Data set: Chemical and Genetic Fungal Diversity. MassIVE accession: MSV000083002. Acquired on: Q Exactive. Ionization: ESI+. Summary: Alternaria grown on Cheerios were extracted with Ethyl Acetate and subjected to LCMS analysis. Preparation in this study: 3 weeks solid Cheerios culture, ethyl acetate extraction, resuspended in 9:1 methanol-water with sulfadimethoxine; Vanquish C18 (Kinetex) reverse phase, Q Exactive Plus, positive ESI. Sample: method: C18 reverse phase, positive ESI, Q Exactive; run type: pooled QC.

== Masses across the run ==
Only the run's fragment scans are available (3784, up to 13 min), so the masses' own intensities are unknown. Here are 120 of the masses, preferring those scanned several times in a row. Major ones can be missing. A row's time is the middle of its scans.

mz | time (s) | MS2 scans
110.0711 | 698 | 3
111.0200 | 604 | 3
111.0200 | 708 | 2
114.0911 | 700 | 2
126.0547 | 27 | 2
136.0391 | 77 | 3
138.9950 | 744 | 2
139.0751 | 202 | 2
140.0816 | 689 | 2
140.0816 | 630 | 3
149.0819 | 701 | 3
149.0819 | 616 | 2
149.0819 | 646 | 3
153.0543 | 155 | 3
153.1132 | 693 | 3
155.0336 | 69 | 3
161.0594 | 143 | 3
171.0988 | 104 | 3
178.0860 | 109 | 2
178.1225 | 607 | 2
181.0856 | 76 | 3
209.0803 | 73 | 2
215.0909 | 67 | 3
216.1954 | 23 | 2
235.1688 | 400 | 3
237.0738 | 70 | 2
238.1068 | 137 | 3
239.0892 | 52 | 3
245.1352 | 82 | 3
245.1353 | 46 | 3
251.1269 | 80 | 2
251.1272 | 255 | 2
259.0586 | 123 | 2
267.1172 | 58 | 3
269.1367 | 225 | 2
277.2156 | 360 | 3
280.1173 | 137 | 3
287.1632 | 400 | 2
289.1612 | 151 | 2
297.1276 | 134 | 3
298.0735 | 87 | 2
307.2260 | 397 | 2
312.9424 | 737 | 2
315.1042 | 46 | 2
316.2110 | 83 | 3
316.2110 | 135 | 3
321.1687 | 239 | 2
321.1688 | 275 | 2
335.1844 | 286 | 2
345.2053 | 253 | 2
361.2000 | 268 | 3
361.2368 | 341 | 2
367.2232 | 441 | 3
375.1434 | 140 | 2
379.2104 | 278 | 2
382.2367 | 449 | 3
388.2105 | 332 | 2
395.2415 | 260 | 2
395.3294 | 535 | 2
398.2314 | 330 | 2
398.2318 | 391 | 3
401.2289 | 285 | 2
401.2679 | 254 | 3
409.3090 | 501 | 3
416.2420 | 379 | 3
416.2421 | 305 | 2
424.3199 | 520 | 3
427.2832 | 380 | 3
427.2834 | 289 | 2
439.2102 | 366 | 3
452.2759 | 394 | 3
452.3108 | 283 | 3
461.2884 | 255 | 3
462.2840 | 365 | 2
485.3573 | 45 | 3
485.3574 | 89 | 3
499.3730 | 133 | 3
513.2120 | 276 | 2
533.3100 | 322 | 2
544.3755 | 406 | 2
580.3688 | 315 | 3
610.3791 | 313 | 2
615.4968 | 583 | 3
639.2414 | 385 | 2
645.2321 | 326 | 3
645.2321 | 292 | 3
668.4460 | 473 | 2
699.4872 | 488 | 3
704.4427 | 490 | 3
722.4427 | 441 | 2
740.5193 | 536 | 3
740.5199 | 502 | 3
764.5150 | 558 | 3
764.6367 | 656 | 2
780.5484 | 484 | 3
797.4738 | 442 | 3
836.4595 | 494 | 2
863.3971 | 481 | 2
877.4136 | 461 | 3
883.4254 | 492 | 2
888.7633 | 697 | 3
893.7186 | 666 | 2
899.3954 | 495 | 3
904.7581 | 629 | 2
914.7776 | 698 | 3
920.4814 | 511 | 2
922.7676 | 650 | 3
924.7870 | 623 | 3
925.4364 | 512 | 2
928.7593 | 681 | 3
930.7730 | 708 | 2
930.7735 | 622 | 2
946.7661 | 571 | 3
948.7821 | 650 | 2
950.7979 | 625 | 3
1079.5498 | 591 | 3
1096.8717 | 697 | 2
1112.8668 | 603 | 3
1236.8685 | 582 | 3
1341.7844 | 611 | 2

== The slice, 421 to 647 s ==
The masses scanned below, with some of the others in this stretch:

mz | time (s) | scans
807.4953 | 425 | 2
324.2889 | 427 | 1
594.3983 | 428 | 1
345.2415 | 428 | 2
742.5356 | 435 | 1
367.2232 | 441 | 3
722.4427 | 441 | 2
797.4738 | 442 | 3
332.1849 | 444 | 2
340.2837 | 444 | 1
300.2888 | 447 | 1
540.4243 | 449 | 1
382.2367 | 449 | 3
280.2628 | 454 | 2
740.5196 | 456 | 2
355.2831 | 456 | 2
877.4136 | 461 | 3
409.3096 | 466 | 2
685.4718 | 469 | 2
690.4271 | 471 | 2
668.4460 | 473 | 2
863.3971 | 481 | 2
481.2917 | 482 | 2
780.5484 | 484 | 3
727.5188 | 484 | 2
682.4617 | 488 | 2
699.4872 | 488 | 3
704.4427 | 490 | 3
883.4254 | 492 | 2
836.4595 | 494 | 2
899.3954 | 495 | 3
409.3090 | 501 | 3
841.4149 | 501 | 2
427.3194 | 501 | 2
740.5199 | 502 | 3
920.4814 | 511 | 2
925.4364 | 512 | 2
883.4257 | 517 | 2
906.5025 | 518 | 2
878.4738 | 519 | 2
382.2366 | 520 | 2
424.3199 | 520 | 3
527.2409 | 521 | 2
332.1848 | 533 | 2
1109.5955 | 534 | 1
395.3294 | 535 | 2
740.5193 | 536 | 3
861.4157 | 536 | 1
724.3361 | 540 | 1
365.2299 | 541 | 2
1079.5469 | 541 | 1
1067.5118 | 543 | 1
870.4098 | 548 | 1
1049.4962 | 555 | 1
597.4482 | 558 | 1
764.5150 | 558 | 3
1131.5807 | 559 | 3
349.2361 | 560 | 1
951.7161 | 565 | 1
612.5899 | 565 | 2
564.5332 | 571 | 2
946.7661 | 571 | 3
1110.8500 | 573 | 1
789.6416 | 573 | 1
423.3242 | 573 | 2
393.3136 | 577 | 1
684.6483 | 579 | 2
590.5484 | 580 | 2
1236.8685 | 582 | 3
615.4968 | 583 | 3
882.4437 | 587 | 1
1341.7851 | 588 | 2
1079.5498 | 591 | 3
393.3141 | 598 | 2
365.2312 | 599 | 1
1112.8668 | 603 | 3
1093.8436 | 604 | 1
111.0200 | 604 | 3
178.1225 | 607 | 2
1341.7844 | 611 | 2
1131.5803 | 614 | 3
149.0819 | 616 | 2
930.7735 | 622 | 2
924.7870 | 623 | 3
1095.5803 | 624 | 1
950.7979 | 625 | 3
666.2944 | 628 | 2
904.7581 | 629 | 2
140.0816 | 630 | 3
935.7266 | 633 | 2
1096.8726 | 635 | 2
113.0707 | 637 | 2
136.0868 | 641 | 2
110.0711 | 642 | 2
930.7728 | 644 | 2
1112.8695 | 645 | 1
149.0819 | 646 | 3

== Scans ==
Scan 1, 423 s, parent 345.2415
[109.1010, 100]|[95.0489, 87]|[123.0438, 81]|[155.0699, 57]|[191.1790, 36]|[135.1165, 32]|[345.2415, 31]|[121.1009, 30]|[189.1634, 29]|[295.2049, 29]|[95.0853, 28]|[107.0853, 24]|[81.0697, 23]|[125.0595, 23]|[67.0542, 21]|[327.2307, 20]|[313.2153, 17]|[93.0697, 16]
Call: Ion formula C22H33O3+; adduct and structure open. Likely class: Prenol lipids.
Peaks: 67.0542 C5H7+; 81.0697 C6H9+; 93.0697 C7H9+; 95.0489 C6H7O+; 95.0853 C7H11+; 107.0853 C8H11+; 109.1010 C8H13+; 121.1009 C9H13+; 123.0438 C7H7O2+; 125.0595 C7H9O2+; 135.1165 C10H15+; 155.0699 C8H11O3+; 189.1634 C14H21+; 191.1790 C14H23+; 295.2049 C21H27O+; 313.2153 C21H29O2+ (loss of CH4O); 327.2307 C22H31O2+ (loss of H2O); 345.2415 C22H33O3+ (precursor)

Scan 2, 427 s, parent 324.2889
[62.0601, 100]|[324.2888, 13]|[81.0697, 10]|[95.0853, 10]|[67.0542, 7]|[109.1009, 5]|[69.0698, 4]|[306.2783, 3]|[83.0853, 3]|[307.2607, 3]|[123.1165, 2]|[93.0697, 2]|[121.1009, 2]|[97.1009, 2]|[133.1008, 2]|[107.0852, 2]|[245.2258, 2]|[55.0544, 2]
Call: Ion formula C20H38NO2+; adduct and structure open. Likely class: Organonitrogen compounds.
Peaks: 62.0601 C2H8NO+; 67.0542 C5H7+; 81.0697 C6H9+; 95.0853 C7H11+; 109.1009 C8H13+; 324.2888 C20H38NO2+ (precursor)

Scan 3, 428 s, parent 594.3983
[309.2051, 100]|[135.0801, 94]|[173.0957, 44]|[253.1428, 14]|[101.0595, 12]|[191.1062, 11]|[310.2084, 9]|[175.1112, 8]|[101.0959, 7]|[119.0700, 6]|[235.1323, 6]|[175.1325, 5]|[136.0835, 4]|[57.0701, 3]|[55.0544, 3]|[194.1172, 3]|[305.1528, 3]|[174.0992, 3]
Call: Ion C33H56NO8+, likely [M+NH4]+ of C33H52O8; structure open. Likely class: Benzene and substituted derivatives.
Structure candidates for C33H52O8 [M+NH4]+, most likely first: CCCCOCCOCC(O)COc1ccc(C(C)(C)c2ccc(OCC(O)COCCOCCCC)cc2)cc1 (in silico), p=0.21; something else, p=0.79
Peaks: 101.0595 C5H9O2+; 101.0959 C6H13O+; 119.0700 C5H11O3+; 135.0801 C9H11O+; 173.0957 C12H13O+; 175.1112 C12H15O+; 175.1325 C9H19O3+; 191.1062 C12H15O2+; 235.1323 C14H19O3+; 253.1428 C14H21O4+; 309.2051 C18H29O4+

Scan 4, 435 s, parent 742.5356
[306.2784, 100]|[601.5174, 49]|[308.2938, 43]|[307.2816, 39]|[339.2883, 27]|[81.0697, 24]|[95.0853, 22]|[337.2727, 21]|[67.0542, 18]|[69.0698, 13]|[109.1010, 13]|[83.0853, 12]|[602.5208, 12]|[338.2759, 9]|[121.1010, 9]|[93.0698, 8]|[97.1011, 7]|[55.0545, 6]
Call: Level 3: PE 36:3 | C41H76NO8P | [M+H]+.
Peaks: 55.0545 C4H7+; 67.0542 C5H7+; 69.0698 C5H9+; 81.0697 C6H9+; 83.0853 C6H11+; 93.0698 C7H9+; 95.0853 C7H11+; 97.1011 C7H13+; 109.1010 C8H13+; 121.1010 C9H13+; 306.2784 C20H36NO+; 308.2938 C20H38NO+; 337.2727 C21H37O3+; 339.2883 C21H39O3+; 601.5174 C39H69O4+

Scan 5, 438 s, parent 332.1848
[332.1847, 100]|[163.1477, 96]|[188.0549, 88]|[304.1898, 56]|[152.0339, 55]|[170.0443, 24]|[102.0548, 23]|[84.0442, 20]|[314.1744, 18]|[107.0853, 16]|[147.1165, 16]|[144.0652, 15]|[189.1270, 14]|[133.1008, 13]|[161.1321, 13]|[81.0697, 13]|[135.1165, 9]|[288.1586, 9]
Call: Ion formula C19H26NO4+; adduct and structure open.
Peaks: 81.0697 C6H9+; 84.0442 C4H6NO+; 102.0548 C4H8NO2+; 107.0853 C8H11+; 133.1008 C10H13+; 135.1165 C10H15+; 144.0652 C6H10NO3+; 147.1165 C11H15+; 152.0339 C7H6NO3+; 161.1321 C12H17+; 163.1477 C12H19+; 170.0443 C7H8NO4+; 189.1270 C13H17O+; 288.1586 C17H22NO3+ (loss of C2H4O); 304.1898 C18H26NO3+ (loss of CO); 314.1744 C19H24NO3+ (loss of H2O); 332.1847 C19H26NO4+ (precursor)

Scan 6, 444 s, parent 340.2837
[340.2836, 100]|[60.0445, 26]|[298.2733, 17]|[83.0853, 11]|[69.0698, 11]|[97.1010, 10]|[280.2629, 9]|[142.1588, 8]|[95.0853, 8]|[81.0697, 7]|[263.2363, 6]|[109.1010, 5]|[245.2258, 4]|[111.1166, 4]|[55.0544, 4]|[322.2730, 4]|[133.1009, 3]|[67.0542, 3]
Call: Ion C20H38NO3+, likely [M+H]+ of C20H37NO3; structure open. Likely class: Fatty Acyls.
Peaks: 55.0544 C4H7+; 60.0445 C2H6NO+; 67.0542 C5H7+; 69.0698 C5H9+; 81.0697 C6H9+; 83.0853 C6H11+; 95.0853 C7H11+; 97.1010 C7H13+; 109.1010 C8H13+; 111.1166 C8H15+; 133.1009 C10H13+; 142.1588 C9H20N+; 245.2258 C18H29+; 263.2363 C18H31O+ (loss of C2H7NO2); 280.2629 C18H34NO+ (loss of C2H4O2); 298.2733 C18H36NO2+ (loss of C2H2O); 322.2730 C20H36NO2+ (loss of H2O); 340.2836 C20H38NO3+ (precursor)

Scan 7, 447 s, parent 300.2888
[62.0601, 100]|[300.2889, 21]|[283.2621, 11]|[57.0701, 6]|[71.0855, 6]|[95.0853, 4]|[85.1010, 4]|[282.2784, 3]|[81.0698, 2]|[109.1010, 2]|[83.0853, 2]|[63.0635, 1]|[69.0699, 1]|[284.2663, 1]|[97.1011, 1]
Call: C18H37NO2, seen as [M+H]+. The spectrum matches Palmitoylethanolamide, CCCCCCCCCCCCCCCC(=O)NCCO (MSI level 2). Branching and double-bond position are not determined by this spectrum. Compound class: Organic acids and derivatives > Carboximidic acids and derivatives.
Peaks: 57.0701 C4H9+; 62.0601 C2H8NO+; 69.0699 C5H9+; 71.0855 C5H11+; 81.0698 C6H9+; 83.0853 C6H11+; 85.1010 C6H13+; 95.0853 C7H11+; 97.1011 C7H13+; 109.1010 C8H13+; 282.2784 C18H36NO+ (loss of H2O); 283.2621 C18H35O2+ (loss of NH3); 300.2889 C18H38NO2+ (precursor)

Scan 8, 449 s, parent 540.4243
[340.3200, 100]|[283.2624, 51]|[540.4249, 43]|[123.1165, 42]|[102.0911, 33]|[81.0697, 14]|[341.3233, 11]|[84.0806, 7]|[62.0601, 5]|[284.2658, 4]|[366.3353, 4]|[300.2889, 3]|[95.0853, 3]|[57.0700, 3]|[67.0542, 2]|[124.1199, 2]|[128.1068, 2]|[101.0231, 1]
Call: Ion formula C31H58NO6+; adduct and structure open. Likely class: Fatty Acyls.
Peaks: 62.0601 C2H8NO+; 81.0697 C6H9+; 84.0806 C5H10N+; 102.0911 C5H12NO+; 123.1165 C9H15+; 283.2624 C18H35O2+; 340.3200 C21H42NO2+; 366.3353 C23H44NO2+; 540.4249 C31H58NO6+ (precursor)

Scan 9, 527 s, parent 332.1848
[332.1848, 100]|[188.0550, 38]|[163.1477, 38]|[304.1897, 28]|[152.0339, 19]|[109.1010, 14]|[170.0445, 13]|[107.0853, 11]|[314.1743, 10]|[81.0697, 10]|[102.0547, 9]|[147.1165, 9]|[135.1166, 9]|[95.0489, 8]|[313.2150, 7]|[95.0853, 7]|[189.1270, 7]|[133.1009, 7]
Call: Ion formula C19H26NO4+; adduct and structure open.
Peaks: 81.0697 C6H9+; 95.0489 C6H7O+; 95.0853 C7H11+; 102.0547 C4H8NO2+; 107.0853 C8H11+; 109.1010 C8H13+; 133.1009 C10H13+; 135.1166 C10H15+; 147.1165 C11H15+; 152.0339 C7H6NO3+; 163.1477 C12H19+; 170.0445 C7H8NO4+; 189.1270 C13H17O+; 304.1897 C18H26NO3+ (loss of CO); 314.1743 C19H24NO3+ (loss of H2O); 332.1848 C19H26NO4+ (precursor)

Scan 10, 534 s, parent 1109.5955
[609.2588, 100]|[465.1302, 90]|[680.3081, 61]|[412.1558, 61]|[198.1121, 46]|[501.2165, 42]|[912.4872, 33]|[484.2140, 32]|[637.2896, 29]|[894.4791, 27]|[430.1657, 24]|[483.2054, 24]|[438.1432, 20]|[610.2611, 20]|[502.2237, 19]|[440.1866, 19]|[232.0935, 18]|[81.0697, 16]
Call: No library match. No confident formula. By mass alone: 81.0697 C6H9+.

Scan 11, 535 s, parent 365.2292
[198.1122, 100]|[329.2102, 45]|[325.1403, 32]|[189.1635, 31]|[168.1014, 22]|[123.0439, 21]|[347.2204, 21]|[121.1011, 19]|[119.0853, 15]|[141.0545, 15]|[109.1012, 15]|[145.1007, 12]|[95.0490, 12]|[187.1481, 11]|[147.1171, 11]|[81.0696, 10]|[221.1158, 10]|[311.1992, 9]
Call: Ion C21H33O5+, likely [M+H]+ of C21H32O5; structure open.
Peaks: 81.0696 C6H9+; 95.0490 C6H7O+; 109.1012 C8H13+; 119.0853 C9H11+; 121.1011 C9H13+; 123.0439 C7H7O2+; 141.0545 C7H9O3+; 145.1007 C11H13+; 147.1171 C11H15+; 187.1481 C14H19+; 189.1635 C14H21+; 221.1158 C13H17O3+; 311.1992 C21H27O2+ (loss of 3 H2O); 329.2102 C21H29O3+ (loss of 2 H2O); 347.2204 C21H31O4+ (loss of H2O)

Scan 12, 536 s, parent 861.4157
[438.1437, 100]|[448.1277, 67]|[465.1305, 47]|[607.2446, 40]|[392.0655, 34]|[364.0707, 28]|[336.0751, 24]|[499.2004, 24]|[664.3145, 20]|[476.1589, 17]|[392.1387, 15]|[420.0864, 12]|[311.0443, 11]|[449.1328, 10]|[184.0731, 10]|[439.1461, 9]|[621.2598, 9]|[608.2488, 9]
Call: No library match. No confident formula.

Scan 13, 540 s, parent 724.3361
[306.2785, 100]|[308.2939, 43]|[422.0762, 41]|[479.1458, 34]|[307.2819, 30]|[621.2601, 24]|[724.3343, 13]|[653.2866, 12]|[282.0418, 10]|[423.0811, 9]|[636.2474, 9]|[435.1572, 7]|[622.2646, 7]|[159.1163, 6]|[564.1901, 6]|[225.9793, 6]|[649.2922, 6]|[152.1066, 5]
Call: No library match. No confident formula. By mass alone: 159.1163 C12H15+, 152.1066 C9H14NO+.

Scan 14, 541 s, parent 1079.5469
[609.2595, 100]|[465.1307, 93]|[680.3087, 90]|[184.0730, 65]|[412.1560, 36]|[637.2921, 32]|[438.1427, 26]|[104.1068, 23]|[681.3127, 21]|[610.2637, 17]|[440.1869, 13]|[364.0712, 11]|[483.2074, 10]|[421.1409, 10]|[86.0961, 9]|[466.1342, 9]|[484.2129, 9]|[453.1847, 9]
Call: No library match. No confident formula. By mass alone: 104.1068 C5H14NO+, 86.0961 C5H12N+. Often a marker: 104.1068 (choline); isomers are possible.

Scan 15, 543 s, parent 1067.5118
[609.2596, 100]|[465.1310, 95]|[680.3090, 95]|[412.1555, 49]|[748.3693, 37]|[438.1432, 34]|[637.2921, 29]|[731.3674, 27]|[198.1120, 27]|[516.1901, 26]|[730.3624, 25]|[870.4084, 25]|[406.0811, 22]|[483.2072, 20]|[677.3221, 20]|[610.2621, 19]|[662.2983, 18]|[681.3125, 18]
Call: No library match. No confident formula.

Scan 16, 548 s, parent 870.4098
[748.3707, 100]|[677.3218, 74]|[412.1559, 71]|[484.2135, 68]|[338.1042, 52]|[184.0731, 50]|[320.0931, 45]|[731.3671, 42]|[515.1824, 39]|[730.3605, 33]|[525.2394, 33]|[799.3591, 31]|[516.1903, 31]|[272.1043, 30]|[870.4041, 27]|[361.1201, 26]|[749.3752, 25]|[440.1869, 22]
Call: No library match. No confident formula.

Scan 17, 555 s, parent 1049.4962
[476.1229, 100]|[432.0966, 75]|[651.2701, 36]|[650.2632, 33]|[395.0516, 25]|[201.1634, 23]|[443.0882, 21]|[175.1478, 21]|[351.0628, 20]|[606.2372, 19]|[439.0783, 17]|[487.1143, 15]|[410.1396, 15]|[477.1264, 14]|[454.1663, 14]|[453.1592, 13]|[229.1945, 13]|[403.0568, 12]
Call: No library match. No confident formula.

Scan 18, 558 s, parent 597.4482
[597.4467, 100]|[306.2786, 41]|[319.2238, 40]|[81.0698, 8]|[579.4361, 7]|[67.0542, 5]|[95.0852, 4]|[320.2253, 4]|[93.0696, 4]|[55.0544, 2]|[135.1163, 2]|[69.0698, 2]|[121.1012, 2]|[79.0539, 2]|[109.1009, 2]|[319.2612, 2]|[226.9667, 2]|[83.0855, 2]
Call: Ion formula probably C36H62NaO5+.
Structure candidates for C36H62O5 [M+Na]+, most likely first: CCC=CCC=CCC(O)CCCCCCCCC(=O)OC(CC=CCC=CCC)CCCCCCCCC(=O)O, p=0.18; CCCCCC1OC1CC=CCCCCCCCC(=O)OC(=O)CCCCCCCC=CCC1OC1CCCCC (in silico), p=0.04; something else, p=0.78
Peaks: 55.0544 C4H7+; 67.0542 C5H7+; 69.0698 C5H9+; 79.0539 C6H7+; 81.0698 C6H9+; 93.0696 C7H9+; 95.0852 C7H11+; 109.1009 C8H13+; 121.1012 C9H13+; 135.1163 C10H15+; 319.2238 C18H32NaO3+; 319.2612 C19H36NaO2+; 579.4361 C36H60NaO4+ (loss of H2O); 597.4467 C36H62NaO5+ (precursor)

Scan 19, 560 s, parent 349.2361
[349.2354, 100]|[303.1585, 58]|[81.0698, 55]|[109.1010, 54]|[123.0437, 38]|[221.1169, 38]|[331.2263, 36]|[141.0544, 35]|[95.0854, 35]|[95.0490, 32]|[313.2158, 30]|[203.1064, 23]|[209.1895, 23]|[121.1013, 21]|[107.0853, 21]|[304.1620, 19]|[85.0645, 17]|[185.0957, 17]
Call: Ion C21H33O4+, likely [M+H]+ of C21H32O4; structure open.
Peaks: 81.0698 C6H9+; 85.0645 C5H9O+; 95.0490 C6H7O+; 95.0854 C7H11+; 107.0853 C8H11+; 109.1010 C8H13+; 121.1013 C9H13+; 123.0437 C7H7O2+; 141.0544 C7H9O3+; 185.0957 C13H13O+; 203.1064 C13H15O2+; 209.1895 C14H25O+; 221.1169 C13H17O3+; 313.2158 C21H29O2+ (loss of 2 H2O); 331.2263 C21H31O3+ (loss of H2O); 349.2354 C21H33O4+ (precursor)

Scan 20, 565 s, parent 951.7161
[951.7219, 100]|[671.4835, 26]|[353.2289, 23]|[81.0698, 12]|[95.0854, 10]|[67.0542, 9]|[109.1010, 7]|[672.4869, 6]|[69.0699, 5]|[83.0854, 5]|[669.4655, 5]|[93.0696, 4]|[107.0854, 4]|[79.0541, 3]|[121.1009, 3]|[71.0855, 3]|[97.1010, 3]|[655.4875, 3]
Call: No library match. No confident formula. By mass alone: 121.1009 C9H13+, 109.1010 C8H13+, 107.0854 C8H11+, 97.1010 C7H13+, 95.0854 C7H11+, 93.0696 C7H9+, 83.0854 C6H11+, 81.0698 C6H9+, 79.0541 C6H7+, 71.0855 C5H11+, 69.0699 C5H9+, 67.0542 C5H7+.

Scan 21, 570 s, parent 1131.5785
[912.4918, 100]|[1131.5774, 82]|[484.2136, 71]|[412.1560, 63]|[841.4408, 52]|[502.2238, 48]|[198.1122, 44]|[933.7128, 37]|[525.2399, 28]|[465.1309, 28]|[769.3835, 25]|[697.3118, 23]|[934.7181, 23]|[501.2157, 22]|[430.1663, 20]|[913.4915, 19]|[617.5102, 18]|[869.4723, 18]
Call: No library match. No confident formula.

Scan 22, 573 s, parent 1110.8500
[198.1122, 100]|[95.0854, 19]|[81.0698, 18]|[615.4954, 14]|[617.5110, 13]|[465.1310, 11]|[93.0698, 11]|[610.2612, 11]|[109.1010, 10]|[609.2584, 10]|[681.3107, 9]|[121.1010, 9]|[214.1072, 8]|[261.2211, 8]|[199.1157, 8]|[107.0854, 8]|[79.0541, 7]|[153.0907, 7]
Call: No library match. No confident formula. By mass alone: 121.1010 C9H13+, 109.1010 C8H13+, 107.0854 C8H11+, 95.0854 C7H11+, 93.0698 C7H9+, 81.0698 C6H9+, 79.0541 C6H7+.

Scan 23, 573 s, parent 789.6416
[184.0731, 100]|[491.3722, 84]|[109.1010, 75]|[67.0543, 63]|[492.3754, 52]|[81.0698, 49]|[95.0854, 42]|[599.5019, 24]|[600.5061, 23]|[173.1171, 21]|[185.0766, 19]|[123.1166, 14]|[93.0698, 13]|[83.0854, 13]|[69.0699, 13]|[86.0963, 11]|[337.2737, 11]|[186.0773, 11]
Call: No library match. No confident formula. By mass alone: 173.1171 C9H17O3+, 123.1166 C9H15+, 109.1010 C8H13+, 95.0854 C7H11+, 93.0698 C7H9+, 86.0963 C5H12N+, 83.0854 C6H11+, 81.0698 C6H9+, 69.0699 C5H9+, 67.0543 C5H7+.

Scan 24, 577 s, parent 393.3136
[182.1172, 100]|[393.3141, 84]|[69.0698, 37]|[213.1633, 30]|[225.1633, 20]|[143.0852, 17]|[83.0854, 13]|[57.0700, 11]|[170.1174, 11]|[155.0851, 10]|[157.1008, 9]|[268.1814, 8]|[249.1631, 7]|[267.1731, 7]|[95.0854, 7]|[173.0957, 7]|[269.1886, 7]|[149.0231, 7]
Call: Ion formula C28H41O+; adduct and structure open. This scan alone may not settle the call.
Peaks: 57.0700 C4H9+; 69.0698 C5H9+; 83.0854 C6H11+; 95.0854 C7H11+; 143.0852 C11H11+; 155.0851 C12H11+; 157.1008 C12H13+; 173.0957 C12H13O+; 213.1633 C16H21+; 225.1633 C17H21+; 249.1631 C19H21+; 267.1731 C19H23O+; 269.1886 C19H25O+; 393.3141 C28H41O+ (precursor)

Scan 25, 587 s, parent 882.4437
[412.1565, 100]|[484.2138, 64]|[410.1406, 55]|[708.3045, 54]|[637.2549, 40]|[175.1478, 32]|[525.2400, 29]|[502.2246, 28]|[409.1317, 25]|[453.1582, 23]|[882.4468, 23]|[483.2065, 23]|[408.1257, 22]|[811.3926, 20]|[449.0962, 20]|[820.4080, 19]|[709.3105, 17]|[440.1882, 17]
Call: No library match. No confident formula.

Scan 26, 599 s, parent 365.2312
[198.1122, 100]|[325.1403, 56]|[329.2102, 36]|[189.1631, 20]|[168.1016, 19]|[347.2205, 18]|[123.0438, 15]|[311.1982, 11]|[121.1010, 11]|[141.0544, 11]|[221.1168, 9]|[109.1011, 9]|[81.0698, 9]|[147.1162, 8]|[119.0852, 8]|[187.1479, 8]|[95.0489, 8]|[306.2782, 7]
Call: Ion C21H33O5+, likely [M+H]+ of C21H32O5; structure open. Much of the strong signal is not assigned to this ion.

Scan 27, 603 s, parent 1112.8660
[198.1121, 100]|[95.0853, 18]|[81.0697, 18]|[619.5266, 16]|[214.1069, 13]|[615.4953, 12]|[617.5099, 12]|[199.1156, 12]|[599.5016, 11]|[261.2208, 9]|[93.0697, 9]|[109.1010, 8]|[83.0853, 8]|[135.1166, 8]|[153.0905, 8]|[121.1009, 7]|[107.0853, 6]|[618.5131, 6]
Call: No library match. No confident formula. By mass alone: 135.1166 C10H15+, 121.1009 C9H13+, 109.1010 C8H13+, 107.0853 C8H11+, 95.0853 C7H11+, 93.0697 C7H9+, 83.0853 C6H11+, 81.0697 C6H9+.

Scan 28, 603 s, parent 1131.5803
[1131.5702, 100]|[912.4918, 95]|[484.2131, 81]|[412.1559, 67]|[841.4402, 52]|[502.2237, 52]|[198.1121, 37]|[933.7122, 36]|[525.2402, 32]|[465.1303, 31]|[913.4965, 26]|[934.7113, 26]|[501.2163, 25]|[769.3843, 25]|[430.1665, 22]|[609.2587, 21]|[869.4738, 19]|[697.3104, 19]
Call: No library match. No confident formula.

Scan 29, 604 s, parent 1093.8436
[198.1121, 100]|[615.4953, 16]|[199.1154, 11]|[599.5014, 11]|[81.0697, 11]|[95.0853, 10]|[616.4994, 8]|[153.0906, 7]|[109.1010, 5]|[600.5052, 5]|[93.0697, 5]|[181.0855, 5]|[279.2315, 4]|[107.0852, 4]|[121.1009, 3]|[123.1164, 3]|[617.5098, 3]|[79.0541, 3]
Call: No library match. No confident formula. By mass alone: 109.1010 C8H13+, 95.0853 C7H11+, 81.0697 C6H9+.

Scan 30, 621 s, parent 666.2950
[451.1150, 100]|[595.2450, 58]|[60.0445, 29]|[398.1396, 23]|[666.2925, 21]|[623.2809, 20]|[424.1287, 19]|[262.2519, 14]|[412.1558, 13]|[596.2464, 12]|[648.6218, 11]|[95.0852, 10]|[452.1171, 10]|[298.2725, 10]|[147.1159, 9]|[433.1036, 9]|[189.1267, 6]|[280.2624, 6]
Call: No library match. No confident formula. By mass alone: 95.0852 C7H11+, 60.0445 C2H6NO+.

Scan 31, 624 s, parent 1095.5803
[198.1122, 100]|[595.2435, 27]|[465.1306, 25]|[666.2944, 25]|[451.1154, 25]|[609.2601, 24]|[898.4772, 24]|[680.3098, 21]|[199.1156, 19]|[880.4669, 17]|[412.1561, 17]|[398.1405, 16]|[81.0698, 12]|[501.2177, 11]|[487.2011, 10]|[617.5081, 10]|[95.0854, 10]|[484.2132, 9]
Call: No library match. No confident formula. By mass alone: 95.0854 C7H11+, 81.0698 C6H9+.

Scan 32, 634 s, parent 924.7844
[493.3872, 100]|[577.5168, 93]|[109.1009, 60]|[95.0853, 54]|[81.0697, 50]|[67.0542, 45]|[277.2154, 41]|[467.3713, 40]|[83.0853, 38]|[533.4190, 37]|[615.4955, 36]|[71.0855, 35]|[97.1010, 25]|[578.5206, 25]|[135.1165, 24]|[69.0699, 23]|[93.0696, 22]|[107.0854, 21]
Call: Ion formula probably C55H106NO9+. Another ion of the same compound would help confirm this.
Peaks: 67.0542 C5H7+; 69.0699 C5H9+; 71.0855 C5H11+; 81.0697 C6H9+; 83.0853 C6H11+; 93.0696 C7H9+; 95.0853 C7H11+; 97.1010 C7H13+; 107.0854 C8H11+; 109.1009 C8H13+; 135.1165 C10H15+; 277.2154 C18H29O2+; 467.3713 C28H51O5+; 493.3872 C30H53O5+; 577.5168 C37H69O4+

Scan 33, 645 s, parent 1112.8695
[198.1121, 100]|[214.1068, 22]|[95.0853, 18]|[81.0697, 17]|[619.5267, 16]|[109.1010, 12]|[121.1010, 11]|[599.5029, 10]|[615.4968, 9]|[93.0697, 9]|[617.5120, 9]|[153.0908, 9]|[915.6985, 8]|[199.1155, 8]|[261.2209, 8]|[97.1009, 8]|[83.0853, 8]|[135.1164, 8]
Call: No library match. No confident formula. By mass alone: 153.0908 C9H13O2+, 135.1164 C10H15+, 121.1010 C9H13+, 109.1010 C8H13+, 97.1009 C7H13+, 95.0853 C7H11+, 93.0697 C7H9+, 83.0853 C6H11+, 81.0697 C6H9+.

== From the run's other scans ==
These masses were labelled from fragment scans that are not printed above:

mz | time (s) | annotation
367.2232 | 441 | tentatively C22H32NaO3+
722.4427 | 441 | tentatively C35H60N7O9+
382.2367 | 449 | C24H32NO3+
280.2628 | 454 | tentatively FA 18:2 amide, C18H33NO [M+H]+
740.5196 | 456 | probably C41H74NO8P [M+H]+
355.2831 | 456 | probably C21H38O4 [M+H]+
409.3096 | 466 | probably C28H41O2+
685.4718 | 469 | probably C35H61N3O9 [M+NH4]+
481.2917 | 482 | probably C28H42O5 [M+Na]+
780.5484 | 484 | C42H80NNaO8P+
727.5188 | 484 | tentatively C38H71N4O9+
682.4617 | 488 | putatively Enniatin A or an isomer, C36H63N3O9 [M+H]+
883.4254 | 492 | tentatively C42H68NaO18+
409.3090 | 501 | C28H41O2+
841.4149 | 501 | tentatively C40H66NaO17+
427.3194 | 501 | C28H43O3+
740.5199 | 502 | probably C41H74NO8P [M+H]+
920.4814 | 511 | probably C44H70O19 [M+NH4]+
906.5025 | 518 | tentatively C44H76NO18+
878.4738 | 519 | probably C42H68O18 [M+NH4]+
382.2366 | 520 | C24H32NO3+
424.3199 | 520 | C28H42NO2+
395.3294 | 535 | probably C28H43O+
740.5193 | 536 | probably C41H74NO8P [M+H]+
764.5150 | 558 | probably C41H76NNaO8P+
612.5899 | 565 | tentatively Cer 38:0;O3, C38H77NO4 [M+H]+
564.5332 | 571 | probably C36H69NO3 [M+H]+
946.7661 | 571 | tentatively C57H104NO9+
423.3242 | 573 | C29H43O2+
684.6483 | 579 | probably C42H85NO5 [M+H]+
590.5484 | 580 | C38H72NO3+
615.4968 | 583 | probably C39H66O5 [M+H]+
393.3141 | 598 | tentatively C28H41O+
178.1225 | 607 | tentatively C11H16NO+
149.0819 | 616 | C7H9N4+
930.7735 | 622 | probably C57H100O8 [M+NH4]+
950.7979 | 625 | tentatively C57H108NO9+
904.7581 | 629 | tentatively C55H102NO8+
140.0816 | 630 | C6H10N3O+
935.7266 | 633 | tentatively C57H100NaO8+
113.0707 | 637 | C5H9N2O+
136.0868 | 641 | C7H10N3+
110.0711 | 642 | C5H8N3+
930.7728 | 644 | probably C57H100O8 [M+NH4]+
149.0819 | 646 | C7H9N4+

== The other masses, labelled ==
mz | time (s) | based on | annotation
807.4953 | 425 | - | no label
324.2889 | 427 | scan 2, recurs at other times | C20H38NO2+ (perhaps background, or a peak's tail)
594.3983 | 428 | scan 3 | probably C33H52O8 [M+NH4]+
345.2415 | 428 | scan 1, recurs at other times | C22H33O3+ (perhaps background, or a peak's tail)
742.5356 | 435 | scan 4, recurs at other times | PE 36:3, C41H76NO8P [M+H]+ (perhaps background, or a peak's tail)
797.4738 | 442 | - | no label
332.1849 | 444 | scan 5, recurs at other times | C19H26NO4+ (perhaps background, or a peak's tail)
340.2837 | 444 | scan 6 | probably C20H37NO3 [M+H]+
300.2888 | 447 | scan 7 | putatively Palmitoylethanolamide or an isomer, C18H37NO2 [M+H]+
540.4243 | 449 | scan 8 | C31H58NO6+
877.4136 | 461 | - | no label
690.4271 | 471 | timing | probably [M+Na]+ of the molecule that gives 685.4718 (C35H61N3O9)
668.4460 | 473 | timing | probably [M+H]+ of the molecule that gives 685.4718 (C35H61N3O9)
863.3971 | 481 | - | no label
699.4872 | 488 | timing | probably [M+NH4]+ of the molecule that gives 682.4617 (putatively Enniatin A or an isomer)
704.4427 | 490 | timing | probably [M+Na]+ of the molecule that gives 682.4617 (putatively Enniatin A or an isomer)
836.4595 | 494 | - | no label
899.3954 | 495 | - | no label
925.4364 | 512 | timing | probably [M+Na]+ of the molecule that gives 920.4814 (C44H70O19)
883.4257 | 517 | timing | probably [M+Na]+ of the molecule that gives 878.4738 (C42H68O18)
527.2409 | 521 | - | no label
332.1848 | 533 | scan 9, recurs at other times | C19H26NO4+ (perhaps background, or a peak's tail)
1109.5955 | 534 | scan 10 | no label
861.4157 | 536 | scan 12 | no label
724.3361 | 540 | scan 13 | no label
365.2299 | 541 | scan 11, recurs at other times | probably C21H32O5 [M+H]+ (perhaps background, or a peak's tail)
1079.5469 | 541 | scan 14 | no label
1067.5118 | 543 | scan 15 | no label
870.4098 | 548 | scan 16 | no label
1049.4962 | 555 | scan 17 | no label
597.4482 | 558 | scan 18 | tentatively C36H62NaO5+
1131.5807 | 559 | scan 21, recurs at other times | no label (perhaps background, or a peak's tail)
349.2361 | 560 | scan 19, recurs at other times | probably C21H32O4 [M+H]+ (perhaps background, or a peak's tail)
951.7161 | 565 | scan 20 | no label
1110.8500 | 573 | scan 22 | no label
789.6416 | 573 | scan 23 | no label
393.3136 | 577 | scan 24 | probably C28H41O+
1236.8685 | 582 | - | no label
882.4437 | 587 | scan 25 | no label
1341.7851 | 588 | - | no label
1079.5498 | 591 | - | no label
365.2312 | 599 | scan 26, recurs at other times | probably C21H32O5 [M+H]+ (the spectrum may be mixed) (perhaps background, or a peak's tail)
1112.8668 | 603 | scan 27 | no label
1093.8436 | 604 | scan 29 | no label
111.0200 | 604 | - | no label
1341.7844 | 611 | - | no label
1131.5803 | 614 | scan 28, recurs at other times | no label (perhaps background, or a peak's tail)
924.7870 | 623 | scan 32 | tentatively C55H106NO9+
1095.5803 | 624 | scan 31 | no label
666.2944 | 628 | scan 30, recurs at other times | no label (perhaps background, or a peak's tail)
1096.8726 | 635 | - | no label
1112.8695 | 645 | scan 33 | no label

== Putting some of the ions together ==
- At 469 s, 3 masses probably come from one molecule, C35H61N3O9: 685.4718 [M+NH4]+, 668.4460 [M+H]+ and 690.4271 [M+Na]+.
- At 488 s, 3 masses probably come from one molecule, putatively Enniatin A or an isomer (C36H63N3O9): 682.4617 [M+H]+, 704.4427 [M+Na]+ and 699.4872 [M+NH4]+.
- At 511 s, 2 masses probably come from one molecule, C44H70O19: 920.4814 [M+NH4]+ and 925.4364 [M+Na]+.
- At 519 s, 2 masses probably come from one molecule, C42H68O18: 878.4738 [M+NH4]+ and 883.4257 [M+Na]+.